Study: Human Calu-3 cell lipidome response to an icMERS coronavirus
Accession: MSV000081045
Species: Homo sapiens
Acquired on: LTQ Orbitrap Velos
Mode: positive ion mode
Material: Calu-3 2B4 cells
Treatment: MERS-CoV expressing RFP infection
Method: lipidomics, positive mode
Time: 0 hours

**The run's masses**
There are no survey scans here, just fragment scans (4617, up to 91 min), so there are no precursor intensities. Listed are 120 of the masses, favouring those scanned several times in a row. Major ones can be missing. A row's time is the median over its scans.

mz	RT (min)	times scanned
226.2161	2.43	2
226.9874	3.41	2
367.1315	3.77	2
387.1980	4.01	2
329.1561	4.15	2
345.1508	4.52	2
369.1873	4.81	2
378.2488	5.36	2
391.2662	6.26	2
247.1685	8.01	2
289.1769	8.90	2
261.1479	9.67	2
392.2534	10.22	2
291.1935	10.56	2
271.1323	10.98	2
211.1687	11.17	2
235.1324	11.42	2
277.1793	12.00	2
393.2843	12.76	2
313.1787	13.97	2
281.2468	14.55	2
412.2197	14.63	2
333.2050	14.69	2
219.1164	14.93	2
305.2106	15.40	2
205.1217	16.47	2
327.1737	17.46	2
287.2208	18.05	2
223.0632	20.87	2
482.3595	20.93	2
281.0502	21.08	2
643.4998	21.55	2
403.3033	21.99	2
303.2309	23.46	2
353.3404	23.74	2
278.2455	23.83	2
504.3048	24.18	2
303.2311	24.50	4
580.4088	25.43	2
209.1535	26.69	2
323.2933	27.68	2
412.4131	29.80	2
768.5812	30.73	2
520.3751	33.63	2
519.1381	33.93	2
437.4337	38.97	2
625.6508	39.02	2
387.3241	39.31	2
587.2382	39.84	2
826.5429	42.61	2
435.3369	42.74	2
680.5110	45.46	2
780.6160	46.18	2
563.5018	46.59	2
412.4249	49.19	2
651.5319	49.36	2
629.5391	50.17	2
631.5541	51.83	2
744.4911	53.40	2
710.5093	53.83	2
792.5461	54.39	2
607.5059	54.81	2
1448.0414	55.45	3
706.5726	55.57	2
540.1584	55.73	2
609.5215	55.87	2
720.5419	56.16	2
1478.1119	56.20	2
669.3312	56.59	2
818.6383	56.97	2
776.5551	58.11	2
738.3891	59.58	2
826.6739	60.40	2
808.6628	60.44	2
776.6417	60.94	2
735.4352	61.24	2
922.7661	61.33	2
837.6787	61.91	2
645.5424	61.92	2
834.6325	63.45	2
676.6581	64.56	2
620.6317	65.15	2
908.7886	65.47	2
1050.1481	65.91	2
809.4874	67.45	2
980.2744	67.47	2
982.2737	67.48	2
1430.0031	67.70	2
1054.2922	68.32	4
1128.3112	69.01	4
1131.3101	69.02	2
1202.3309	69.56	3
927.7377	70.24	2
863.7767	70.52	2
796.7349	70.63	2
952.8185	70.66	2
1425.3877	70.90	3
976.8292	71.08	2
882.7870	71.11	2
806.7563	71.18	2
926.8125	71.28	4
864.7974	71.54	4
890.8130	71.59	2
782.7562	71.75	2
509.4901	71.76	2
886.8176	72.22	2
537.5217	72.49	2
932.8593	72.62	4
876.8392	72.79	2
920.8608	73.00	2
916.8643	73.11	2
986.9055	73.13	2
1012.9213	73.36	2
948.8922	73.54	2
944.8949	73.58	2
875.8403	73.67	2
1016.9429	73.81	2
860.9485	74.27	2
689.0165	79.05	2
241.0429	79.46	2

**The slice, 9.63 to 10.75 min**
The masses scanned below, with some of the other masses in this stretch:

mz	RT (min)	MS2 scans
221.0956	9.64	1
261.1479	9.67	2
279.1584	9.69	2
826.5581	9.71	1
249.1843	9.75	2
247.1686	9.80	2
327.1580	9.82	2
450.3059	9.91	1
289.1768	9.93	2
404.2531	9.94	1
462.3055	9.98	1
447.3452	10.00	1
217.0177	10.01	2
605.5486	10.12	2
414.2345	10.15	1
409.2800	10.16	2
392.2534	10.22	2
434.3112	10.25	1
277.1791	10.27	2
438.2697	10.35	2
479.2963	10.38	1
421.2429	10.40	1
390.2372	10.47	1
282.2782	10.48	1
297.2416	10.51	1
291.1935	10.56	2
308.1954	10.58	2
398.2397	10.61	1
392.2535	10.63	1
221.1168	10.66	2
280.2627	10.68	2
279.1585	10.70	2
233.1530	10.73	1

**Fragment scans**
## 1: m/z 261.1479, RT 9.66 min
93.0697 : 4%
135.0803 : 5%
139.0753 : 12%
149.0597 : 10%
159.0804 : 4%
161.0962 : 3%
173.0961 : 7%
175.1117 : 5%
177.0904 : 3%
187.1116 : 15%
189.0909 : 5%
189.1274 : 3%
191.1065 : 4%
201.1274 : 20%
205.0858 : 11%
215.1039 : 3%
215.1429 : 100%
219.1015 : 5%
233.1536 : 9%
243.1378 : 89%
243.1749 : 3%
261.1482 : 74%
Level 3: related to the [M+H-H2O]+ ion of parthenolide, C=C1C(=O)OC2C1CCC(C)=CCCC1(C)OC21, with +CH2O (+30.0106 Da). (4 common, 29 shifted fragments) That gives C16H21O3+. The scaffold is a hypothesis.
Peak assignments:
  93.0697 = C7H9+
  135.0803 = C9H11O+
  149.0597 = C9H9O2+
  159.0804 = C11H11O+
  161.0962 = C11H13O+
  173.0961 = C12H13O+ (C4H8O2 lost)
  175.1117 = C12H15O+ (C4H6O2 lost)
  177.0904 = C11H13O2+ (C5H8O lost)
  187.1116 = C13H15O+ (C3H6O2 lost)
  189.0909 = C12H13O2+ (C4H8O lost)
  189.1274 = C13H17O+ (C3H4O2 lost)
  191.1065 = C12H15O2+ (C4H6O lost)
  201.1274 = C14H17O+ (C2H4O2 lost)
  205.0858 = C12H13O3+ (C4H8 lost)
  215.1429 = C15H19O+ (CH2O2 lost)
  219.1015 = C13H15O3+ (C3H6 lost)
  233.1536 = C15H21O2+ (CO lost)
  243.1378 = C16H19O2+ (H2O lost)
  261.1482 = precursor

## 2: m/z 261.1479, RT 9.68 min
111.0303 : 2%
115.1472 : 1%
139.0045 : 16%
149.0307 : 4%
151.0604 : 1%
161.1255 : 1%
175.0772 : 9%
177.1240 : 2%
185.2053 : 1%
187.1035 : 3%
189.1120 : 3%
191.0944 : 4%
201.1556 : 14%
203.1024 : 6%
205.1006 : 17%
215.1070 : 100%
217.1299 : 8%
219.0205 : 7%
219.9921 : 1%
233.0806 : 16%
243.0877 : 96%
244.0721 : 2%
Best ion formula, uncertain: C16H21O3+. Much of the strong signal is not assigned to this ion.

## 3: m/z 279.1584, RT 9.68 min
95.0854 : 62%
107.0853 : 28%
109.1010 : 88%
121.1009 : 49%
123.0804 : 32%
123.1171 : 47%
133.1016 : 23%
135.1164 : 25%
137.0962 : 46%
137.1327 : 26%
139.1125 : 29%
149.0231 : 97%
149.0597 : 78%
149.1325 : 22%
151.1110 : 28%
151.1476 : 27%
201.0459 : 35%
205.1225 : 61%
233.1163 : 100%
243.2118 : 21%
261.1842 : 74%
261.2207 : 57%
C16H23O4+; most likely C16H22O4 as [M+H]+. No structure assigned. Estimated probability 1.00.
Peak assignments:
  95.0854 = C7H11+
  107.0853 = C8H11+
  109.1010 = C8H13+
  121.1009 = C9H13+
  123.0804 = C8H11O+
  123.1171 = C9H15+
  133.1016 = C10H13+
  135.1164 = C10H15+
  137.0962 = C9H13O+
  137.1327 = C10H17+
  139.1125 = C9H15O+
  149.0231 = C8H5O3+
  149.0597 = C9H9O2+
  149.1325 = C11H17+
  151.1110 = C10H15O+
  151.1476 = C11H19+
  205.1225 = C13H17O2+ (C3H6O2 lost)
  233.1163 = C14H17O3+ (C2H6O lost)
Structure candidates for C16H22O4 [M+H]+, most likely first:
  17% Dibutyl phthalate, CCCCOC(=O)c1ccccc1C(=O)OCCCC
  5% diethyl 2,3,5,6-tetramethylbenzene-1,4-dicarboxylate, CCOC(=O)c1c(C)c(C)c(C(=O)OCC)c(C)c1C
  4% Diisobutyl phthalate, CC(C)COC(=O)c1ccccc1C(=O)OCC(C)C
  74% other

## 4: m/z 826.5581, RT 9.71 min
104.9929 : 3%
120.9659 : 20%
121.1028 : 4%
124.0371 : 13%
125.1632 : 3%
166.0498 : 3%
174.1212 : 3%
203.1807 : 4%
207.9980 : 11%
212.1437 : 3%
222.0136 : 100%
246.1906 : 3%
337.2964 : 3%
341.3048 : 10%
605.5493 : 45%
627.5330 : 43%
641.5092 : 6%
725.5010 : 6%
Best ion formula, uncertain: C43H82NNaO10P+. Estimated probability 0.66.
Peak assignments:
  124.0371 = C4H7NNaO2+
  207.9980 = C3H8NNaO6P+
  222.0136 = C4H10NNaO6P+
  341.3048 = C21H41O3+
Structure candidates for C43H82NO10P [M+Na]+, most likely first:
  7% CCCCCCCCC=CCCCCCCCC(=O)OC(COC(=O)CCCCCCCCCCCCCCCCC)COP(=O)(O)OCCNCC(=O)O
  6% PT(18:0/18:1(9Z)), CCCCCCCCC=CCCCCCCCC(=O)OC(COC(=O)CCCCCCCCCCCCCCCCC)COP(=O)(O)OC(C)C(N)C(=O)O
  87% other

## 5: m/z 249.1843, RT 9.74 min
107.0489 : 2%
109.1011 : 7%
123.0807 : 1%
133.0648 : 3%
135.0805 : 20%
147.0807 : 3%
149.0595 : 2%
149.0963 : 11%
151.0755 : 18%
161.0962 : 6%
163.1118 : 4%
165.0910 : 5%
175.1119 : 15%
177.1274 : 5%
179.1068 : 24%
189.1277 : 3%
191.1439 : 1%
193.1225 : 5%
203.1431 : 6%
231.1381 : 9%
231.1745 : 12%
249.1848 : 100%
The ion is C16H25O2+. Estimated probability 1.00.
Peak assignments:
  107.0489 = C7H7O+
  109.1011 = C8H13+
  123.0807 = C8H11O+
  133.0648 = C9H9O+
  135.0805 = C9H11O+
  147.0807 = C10H11O+
  149.0595 = C9H9O2+
  149.0963 = C10H13O+
  151.0755 = C9H11O2+ (C7H14 lost)
  161.0962 = C11H13O+ (C5H12O lost)
  163.1118 = C11H15O+ (C5H10O lost)
  165.0910 = C10H13O2+ (C6H12 lost)
  175.1119 = C12H15O+ (C4H10O lost)
  177.1274 = C12H17O+ (C4H8O lost)
  179.1068 = C11H15O2+ (C5H10 lost)
  189.1277 = C13H17O+ (C3H8O lost)
  191.1439 = C13H19O+ (C3H6O lost)
  193.1225 = C12H17O2+ (C4H8 lost)
  203.1431 = C14H19O+ (C2H6O lost)
  231.1745 = C16H23O+ (H2O lost)
  249.1848 = precursor

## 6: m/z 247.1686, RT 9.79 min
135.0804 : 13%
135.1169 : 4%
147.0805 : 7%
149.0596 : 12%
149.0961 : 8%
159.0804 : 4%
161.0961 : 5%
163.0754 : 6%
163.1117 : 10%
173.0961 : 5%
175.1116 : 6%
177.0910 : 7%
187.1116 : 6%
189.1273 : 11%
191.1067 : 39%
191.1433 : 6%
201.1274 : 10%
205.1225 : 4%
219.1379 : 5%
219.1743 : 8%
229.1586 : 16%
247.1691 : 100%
The ion is C16H23O2+. Estimated probability 1.00.
Peak assignments:
  135.0804 = C9H11O+
  135.1169 = C10H15+
  147.0805 = C10H11O+
  149.0596 = C9H9O2+ (C7H14 lost)
  149.0961 = C10H13O+ (C6H10O lost)
  159.0804 = C11H11O+ (C5H12O lost)
  161.0961 = C11H13O+ (C5H10O lost)
  163.0754 = C10H11O2+ (C6H12 lost)
  163.1117 = C11H15O+ (C5H8O lost)
  173.0961 = C12H13O+ (C4H10O lost)
  175.1116 = C12H15O+ (C4H8O lost)
  177.0910 = C11H13O2+ (C5H10 lost)
  187.1116 = C13H15O+ (C3H8O lost)
  189.1273 = C13H17O+ (C3H6O lost)
  191.1067 = C12H15O2+ (C4H8 lost)
  191.1433 = C13H19O+ (C3H4O lost)
  201.1274 = C14H17O+ (C2H6O lost)
  205.1225 = C13H17O2+ (C3H6 lost)
  219.1379 = C14H19O2+ (C2H4 lost)
  219.1743 = C15H23O+ (CO lost)
  229.1586 = C16H21O+ (H2O lost)
  247.1691 = precursor

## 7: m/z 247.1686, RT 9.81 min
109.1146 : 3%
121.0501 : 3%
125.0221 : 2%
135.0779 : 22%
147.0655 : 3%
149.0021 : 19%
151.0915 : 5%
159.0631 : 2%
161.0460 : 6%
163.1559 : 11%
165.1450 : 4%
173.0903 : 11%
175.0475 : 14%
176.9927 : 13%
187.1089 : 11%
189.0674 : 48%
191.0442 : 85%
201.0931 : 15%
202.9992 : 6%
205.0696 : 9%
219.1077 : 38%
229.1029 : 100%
The ion is C16H23O2+. This scan alone may not settle the call. Much of the strong signal is not assigned to this ion.

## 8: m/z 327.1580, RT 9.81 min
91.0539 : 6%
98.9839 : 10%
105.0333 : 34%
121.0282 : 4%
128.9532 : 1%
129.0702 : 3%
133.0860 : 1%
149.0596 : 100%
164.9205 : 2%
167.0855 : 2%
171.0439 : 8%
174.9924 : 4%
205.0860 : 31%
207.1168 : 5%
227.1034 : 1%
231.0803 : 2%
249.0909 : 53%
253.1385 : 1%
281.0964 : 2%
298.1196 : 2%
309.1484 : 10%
The ion is C20H23O4+. Estimated probability 0.96.
Peak assignments:
  91.0539 = C7H7+
  105.0333 = C7H5O+
  149.0596 = C9H9O2+
  171.0439 = C11H7O2+
  205.0860 = C12H13O3+
  207.1168 = C16H15+
  249.0909 = C17H13O2+
  309.1484 = C20H21O3+ (H2O lost)

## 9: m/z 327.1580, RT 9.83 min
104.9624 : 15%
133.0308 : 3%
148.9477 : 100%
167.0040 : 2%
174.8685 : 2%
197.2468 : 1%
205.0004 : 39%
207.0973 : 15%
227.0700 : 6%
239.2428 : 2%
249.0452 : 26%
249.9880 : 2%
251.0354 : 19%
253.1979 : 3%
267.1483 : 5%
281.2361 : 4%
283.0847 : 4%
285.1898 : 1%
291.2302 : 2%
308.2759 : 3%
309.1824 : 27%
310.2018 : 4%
The ion is C20H23O4+. This scan alone may not settle the call. Much of the strong signal is not assigned to this ion.

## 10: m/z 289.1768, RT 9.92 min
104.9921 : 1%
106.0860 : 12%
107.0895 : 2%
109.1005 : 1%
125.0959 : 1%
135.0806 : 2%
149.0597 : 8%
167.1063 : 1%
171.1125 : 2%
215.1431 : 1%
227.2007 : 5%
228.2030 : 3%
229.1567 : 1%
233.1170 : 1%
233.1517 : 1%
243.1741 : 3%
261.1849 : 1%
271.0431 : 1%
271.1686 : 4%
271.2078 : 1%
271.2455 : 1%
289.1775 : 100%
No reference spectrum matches. No formula scored well. Small ions: 135.0806 C9H11O+, 109.1005 C8H13+, 106.0860 C4H12NO2+.

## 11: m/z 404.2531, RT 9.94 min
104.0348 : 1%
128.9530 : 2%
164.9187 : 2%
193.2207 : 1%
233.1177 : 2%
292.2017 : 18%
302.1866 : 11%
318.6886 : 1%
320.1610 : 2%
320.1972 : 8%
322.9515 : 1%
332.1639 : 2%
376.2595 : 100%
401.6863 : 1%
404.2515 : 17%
Best ion formula, uncertain: C22H34N3O4+. Estimated probability 0.83.
Peak assignments:
  292.2017 = C16H26N3O2+
  302.1866 = C17H24N3O2+
  320.1972 = C17H26N3O3+ (C5H8O lost)
  376.2595 = C21H34N3O3+ (CO lost)
  404.2515 = precursor

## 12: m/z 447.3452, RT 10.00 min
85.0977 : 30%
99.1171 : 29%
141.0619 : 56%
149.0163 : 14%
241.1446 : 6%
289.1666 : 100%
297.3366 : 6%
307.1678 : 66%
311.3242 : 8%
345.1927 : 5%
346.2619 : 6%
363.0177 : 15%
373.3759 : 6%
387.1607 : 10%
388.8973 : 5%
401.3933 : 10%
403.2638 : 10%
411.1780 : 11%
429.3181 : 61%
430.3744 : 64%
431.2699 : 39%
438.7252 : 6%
Best ion formula, uncertain: C28H47O4+. Much of the strong signal is not assigned to this ion.

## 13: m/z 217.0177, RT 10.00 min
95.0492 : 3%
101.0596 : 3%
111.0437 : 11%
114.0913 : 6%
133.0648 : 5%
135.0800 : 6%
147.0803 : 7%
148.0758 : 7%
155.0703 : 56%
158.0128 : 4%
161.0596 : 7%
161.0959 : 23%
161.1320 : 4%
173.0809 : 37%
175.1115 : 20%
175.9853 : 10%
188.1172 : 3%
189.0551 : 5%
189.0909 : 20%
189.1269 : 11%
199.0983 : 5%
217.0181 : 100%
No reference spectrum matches. No formula scored well. Small ions: 95.0492 C6H7O+.

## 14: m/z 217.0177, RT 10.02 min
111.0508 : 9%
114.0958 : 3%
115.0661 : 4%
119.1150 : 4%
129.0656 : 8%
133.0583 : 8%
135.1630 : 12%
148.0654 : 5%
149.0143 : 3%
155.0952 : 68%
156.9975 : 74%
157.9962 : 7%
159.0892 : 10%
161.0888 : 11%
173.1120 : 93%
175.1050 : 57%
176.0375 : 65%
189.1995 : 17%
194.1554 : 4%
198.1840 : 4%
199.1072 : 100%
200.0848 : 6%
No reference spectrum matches. No formula scored well. Losses from the precursor: C2H4O2 to 156.9975.

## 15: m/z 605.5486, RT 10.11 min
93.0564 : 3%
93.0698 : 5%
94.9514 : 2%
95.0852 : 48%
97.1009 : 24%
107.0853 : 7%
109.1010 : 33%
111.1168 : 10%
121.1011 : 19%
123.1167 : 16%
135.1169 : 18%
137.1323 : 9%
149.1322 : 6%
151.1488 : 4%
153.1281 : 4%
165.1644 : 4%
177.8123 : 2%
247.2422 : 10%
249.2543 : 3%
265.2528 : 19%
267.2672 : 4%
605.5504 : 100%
The ion is C39H73O4+. Estimated probability 1.00. Likely class: Glycerolipids.
Peak assignments:
  93.0698 = C7H9+
  95.0852 = C7H11+
  97.1009 = C7H13+
  107.0853 = C8H11+
  109.1010 = C8H13+
  111.1168 = C8H15+
  121.1011 = C9H13+
  123.1167 = C9H15+
  135.1169 = C10H15+
  137.1323 = C10H17+
  149.1322 = C11H17+
  151.1488 = C11H19+
  153.1281 = C10H17O+
  165.1644 = C12H21+
  247.2422 = C18H31+
  265.2528 = C18H33O+
  267.2672 = C18H35O+
  605.5504 = precursor

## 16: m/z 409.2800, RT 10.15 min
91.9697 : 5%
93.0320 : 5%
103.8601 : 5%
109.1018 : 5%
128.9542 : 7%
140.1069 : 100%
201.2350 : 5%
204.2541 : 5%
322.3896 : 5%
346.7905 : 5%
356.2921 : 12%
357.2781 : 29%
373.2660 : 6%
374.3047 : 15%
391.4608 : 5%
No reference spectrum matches. No formula scored well. Small ions: 140.1069 C8H14NO+, 109.1018 C8H13+.

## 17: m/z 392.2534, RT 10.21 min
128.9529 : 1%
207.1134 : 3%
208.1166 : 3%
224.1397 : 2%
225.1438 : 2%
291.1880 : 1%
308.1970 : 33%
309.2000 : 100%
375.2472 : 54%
The ion is C21H34N3O4+. This scan alone may not settle the call. Much of the strong signal is not assigned to this ion.

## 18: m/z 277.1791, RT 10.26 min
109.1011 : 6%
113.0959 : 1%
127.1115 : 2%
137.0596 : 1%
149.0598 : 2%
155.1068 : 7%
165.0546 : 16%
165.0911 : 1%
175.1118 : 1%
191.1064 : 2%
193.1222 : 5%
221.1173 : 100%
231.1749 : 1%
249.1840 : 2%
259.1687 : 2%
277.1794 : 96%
The ion is C17H25O3+. Estimated probability 1.00.
Peak assignments:
  109.1011 = C8H13+
  155.1068 = C9H15O2+
  165.0546 = C9H9O3+
  193.1222 = C12H17O2+ (C5H8O lost)
  221.1173 = C13H17O3+ (C4H8 lost)
  277.1794 = precursor

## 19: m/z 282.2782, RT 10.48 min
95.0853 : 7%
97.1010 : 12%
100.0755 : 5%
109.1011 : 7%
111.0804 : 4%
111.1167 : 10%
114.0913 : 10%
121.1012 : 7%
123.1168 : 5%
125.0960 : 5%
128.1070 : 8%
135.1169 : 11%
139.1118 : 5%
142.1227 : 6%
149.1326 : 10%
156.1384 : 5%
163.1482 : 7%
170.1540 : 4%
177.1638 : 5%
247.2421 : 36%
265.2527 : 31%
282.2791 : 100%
Lipid FA 18:1 amide (C18H35NO, [M+H]+), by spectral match. Double-bond position and branching are not determined. Belongs to fatty acid amide.
Peak assignments:
  95.0853 = C7H11+
  97.1010 = C7H13+
  100.0755 = C5H10NO+
  109.1011 = C8H13+
  111.0804 = C7H11O+
  111.1167 = C8H15+
  114.0913 = C6H12NO+
  121.1012 = C9H13+
  123.1168 = C9H15+
  125.0960 = C8H13O+
  128.1070 = C7H14NO+
  135.1169 = C10H15+
  139.1118 = C9H15O+
  142.1227 = C8H16NO+
  149.1326 = C11H17+
  156.1384 = C9H18NO+
  170.1540 = C10H20NO+
  247.2421 = C18H31+ (H2O + NH3 lost)
  265.2527 = C18H33O+ (NH3 lost)
  282.2791 = precursor

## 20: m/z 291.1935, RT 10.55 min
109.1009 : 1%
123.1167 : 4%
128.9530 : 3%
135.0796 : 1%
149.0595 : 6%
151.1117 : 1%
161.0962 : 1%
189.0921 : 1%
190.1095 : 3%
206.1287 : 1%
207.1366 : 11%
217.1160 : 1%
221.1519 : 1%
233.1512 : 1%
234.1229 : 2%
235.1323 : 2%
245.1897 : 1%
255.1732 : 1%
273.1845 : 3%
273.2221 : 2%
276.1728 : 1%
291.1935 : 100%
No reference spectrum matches. No formula scored well. Losses from the precursor: H2O to 273.1845, CH2O2 to 245.1897, C4H8 to 235.1323. Small ions: 151.1117 C10H15O+, 123.1167 C9H15+, 109.1009 C8H13+.

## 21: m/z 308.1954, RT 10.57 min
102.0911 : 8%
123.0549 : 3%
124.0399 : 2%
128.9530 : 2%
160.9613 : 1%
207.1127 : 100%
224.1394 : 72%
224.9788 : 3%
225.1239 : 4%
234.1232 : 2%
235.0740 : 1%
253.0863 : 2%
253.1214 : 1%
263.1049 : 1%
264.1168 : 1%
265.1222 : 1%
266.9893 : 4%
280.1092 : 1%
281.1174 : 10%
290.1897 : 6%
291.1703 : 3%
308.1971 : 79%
The ion is C16H26N3O3+. Estimated probability 1.00.
Peak assignments:
  102.0911 = C5H12NO+
  207.1127 = C11H15N2O2+
  224.1394 = C11H18N3O2+ (C5H8O lost)
  308.1971 = precursor

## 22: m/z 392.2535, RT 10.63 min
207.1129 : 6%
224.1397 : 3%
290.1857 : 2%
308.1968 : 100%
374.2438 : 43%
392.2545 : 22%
C21H34N3O4+; most likely C21H33N3O4 as [M+H]+. No structure assigned. Estimated probability 0.99. Likely class: Benzene and substituted derivatives.
Peak assignments:
  207.1129 = C11H15N2O2+
  308.1968 = C16H26N3O3+ (C5H8O lost)
  374.2438 = C21H32N3O3+ (H2O lost)
  392.2545 = precursor
Structure candidates for C21H33N3O4 [M+H]+, most likely first:
  4% CC(C)(C)C(=O)Nc1cc(NC(=O)C(C)(C)C)c(O)c(NC(=O)C(C)(C)C)c1 (in silico)
  4% CC(C)CC(=O)Nc1cc(NC(=O)CC(C)C)c(O)c(NC(=O)CC(C)C)c1 (in silico)
  3% CCCCC(=O)Nc1cc(NC(=O)CCCC)c(O)c(NC(=O)CCCC)c1 (in silico)
  89% other

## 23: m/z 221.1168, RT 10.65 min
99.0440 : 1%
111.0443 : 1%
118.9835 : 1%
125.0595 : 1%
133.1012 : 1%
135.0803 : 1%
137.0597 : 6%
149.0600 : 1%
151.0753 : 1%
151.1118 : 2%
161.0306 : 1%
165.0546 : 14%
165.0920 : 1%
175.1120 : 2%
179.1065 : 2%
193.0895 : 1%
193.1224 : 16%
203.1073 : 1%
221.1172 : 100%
The ion is C13H17O3+. Estimated probability 1.00.
Peak assignments:
  99.0440 = C5H7O2+
  125.0595 = C7H9O2+ (C6H8O lost)
  133.1012 = C10H13+ (C3H4O3 lost)
  135.0803 = C9H11O+ (C4H6O2 lost)
  137.0597 = C8H9O2+ (C5H8O lost)
  151.0753 = C9H11O2+ (C4H6O lost)
  151.1118 = C10H15O+ (C3H2O2 lost)
  165.0546 = C9H9O3+ (C4H8 lost)
  165.0920 = C10H13O2+ (C3H4O lost)
  175.1120 = C12H15O+ (CH2O2 lost)
  179.1065 = C11H15O2+ (C2H2O lost)
  193.1224 = C12H17O2+ (CO lost)
  203.1073 = C13H15O2+ (H2O lost)
  221.1172 = precursor

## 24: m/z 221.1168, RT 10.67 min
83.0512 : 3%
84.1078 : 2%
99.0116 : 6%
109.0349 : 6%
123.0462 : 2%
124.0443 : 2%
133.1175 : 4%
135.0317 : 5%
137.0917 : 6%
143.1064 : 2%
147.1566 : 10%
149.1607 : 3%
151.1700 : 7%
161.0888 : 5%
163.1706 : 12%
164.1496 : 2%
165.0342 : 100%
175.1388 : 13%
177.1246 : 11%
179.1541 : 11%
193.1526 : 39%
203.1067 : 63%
The ion is C13H17O3+. This scan alone may not settle the call. Much of the strong signal is not assigned to this ion.

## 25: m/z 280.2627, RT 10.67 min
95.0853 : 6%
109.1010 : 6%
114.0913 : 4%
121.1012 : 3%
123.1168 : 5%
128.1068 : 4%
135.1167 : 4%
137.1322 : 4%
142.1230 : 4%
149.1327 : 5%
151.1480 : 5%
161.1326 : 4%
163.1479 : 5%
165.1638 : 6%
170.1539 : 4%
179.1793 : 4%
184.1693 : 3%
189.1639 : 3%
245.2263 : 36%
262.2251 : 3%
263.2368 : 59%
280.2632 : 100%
The ion is C18H34NO+. Estimated probability 1.00. Likely class: Fatty Acyls.
Peak assignments:
  95.0853 = C7H11+
  109.1010 = C8H13+
  114.0913 = C6H12NO+
  121.1012 = C9H13+
  123.1168 = C9H15+
  128.1068 = C7H14NO+
  135.1167 = C10H15+
  137.1322 = C10H17+
  142.1230 = C8H16NO+
  149.1327 = C11H17+
  151.1480 = C11H19+
  163.1479 = C12H19+
  165.1638 = C12H21+
  170.1539 = C10H20NO+
  179.1793 = C13H23+
  184.1693 = C11H22NO+ (C7H12 lost)
  245.2263 = C18H29+ (H2O + NH3 lost)
  263.2368 = C18H31O+ (NH3 lost)
  280.2632 = precursor

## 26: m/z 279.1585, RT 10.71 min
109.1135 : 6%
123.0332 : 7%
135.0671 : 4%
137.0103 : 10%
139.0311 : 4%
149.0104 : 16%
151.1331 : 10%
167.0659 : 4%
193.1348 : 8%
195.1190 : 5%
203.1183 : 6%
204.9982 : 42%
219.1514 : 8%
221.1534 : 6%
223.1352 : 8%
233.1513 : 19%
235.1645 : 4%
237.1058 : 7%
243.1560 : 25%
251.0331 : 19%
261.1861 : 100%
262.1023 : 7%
The ion is C16H23O4+. This scan alone may not settle the call. Much of the strong signal is not assigned to this ion.

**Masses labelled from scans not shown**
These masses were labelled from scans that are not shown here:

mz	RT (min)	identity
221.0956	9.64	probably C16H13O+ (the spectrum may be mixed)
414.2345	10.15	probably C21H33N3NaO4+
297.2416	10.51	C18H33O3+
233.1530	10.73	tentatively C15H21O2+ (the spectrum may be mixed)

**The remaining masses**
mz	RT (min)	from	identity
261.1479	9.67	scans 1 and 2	C16H21O3+
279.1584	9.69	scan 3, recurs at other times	probably C16H22O4 [M+H]+ (perhaps background, or a peak's tail)
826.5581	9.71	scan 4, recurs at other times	tentatively C43H82NNaO10P+ (perhaps background, or a peak's tail)
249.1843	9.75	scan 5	C16H25O2+
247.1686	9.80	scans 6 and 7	C16H23O2+
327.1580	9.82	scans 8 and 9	C20H23O4+
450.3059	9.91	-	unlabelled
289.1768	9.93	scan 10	unlabelled
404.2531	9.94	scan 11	tentatively C22H34N3O4+
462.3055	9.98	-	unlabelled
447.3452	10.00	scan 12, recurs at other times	tentatively C28H47O4+ (the spectrum may be mixed) (perhaps background, or a peak's tail)
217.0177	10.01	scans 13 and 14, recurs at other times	unlabelled (perhaps background, or a peak's tail)
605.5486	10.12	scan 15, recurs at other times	C39H73O4+ (perhaps background, or a peak's tail)
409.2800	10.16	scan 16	unlabelled
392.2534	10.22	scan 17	probably C21H34N3O4+ (the spectrum may be mixed)
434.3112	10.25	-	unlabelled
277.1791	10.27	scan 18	C17H25O3+
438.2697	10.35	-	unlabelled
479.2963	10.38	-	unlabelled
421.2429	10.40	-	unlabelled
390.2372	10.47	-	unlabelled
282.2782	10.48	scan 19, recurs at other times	putatively FA 18:1 amide, C18H35NO [M+H]+, usually a lab contaminant (perhaps background, or a peak's tail)
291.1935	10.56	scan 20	unlabelled
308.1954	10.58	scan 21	C16H26N3O3+
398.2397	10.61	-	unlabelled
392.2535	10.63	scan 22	probably C21H33N3O4 [M+H]+
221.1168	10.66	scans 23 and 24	C13H17O3+
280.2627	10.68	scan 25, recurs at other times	C18H34NO+ (perhaps background, or a peak's tail)
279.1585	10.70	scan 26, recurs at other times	probably C16H23O4+ (the spectrum may be mixed) (perhaps background, or a peak's tail)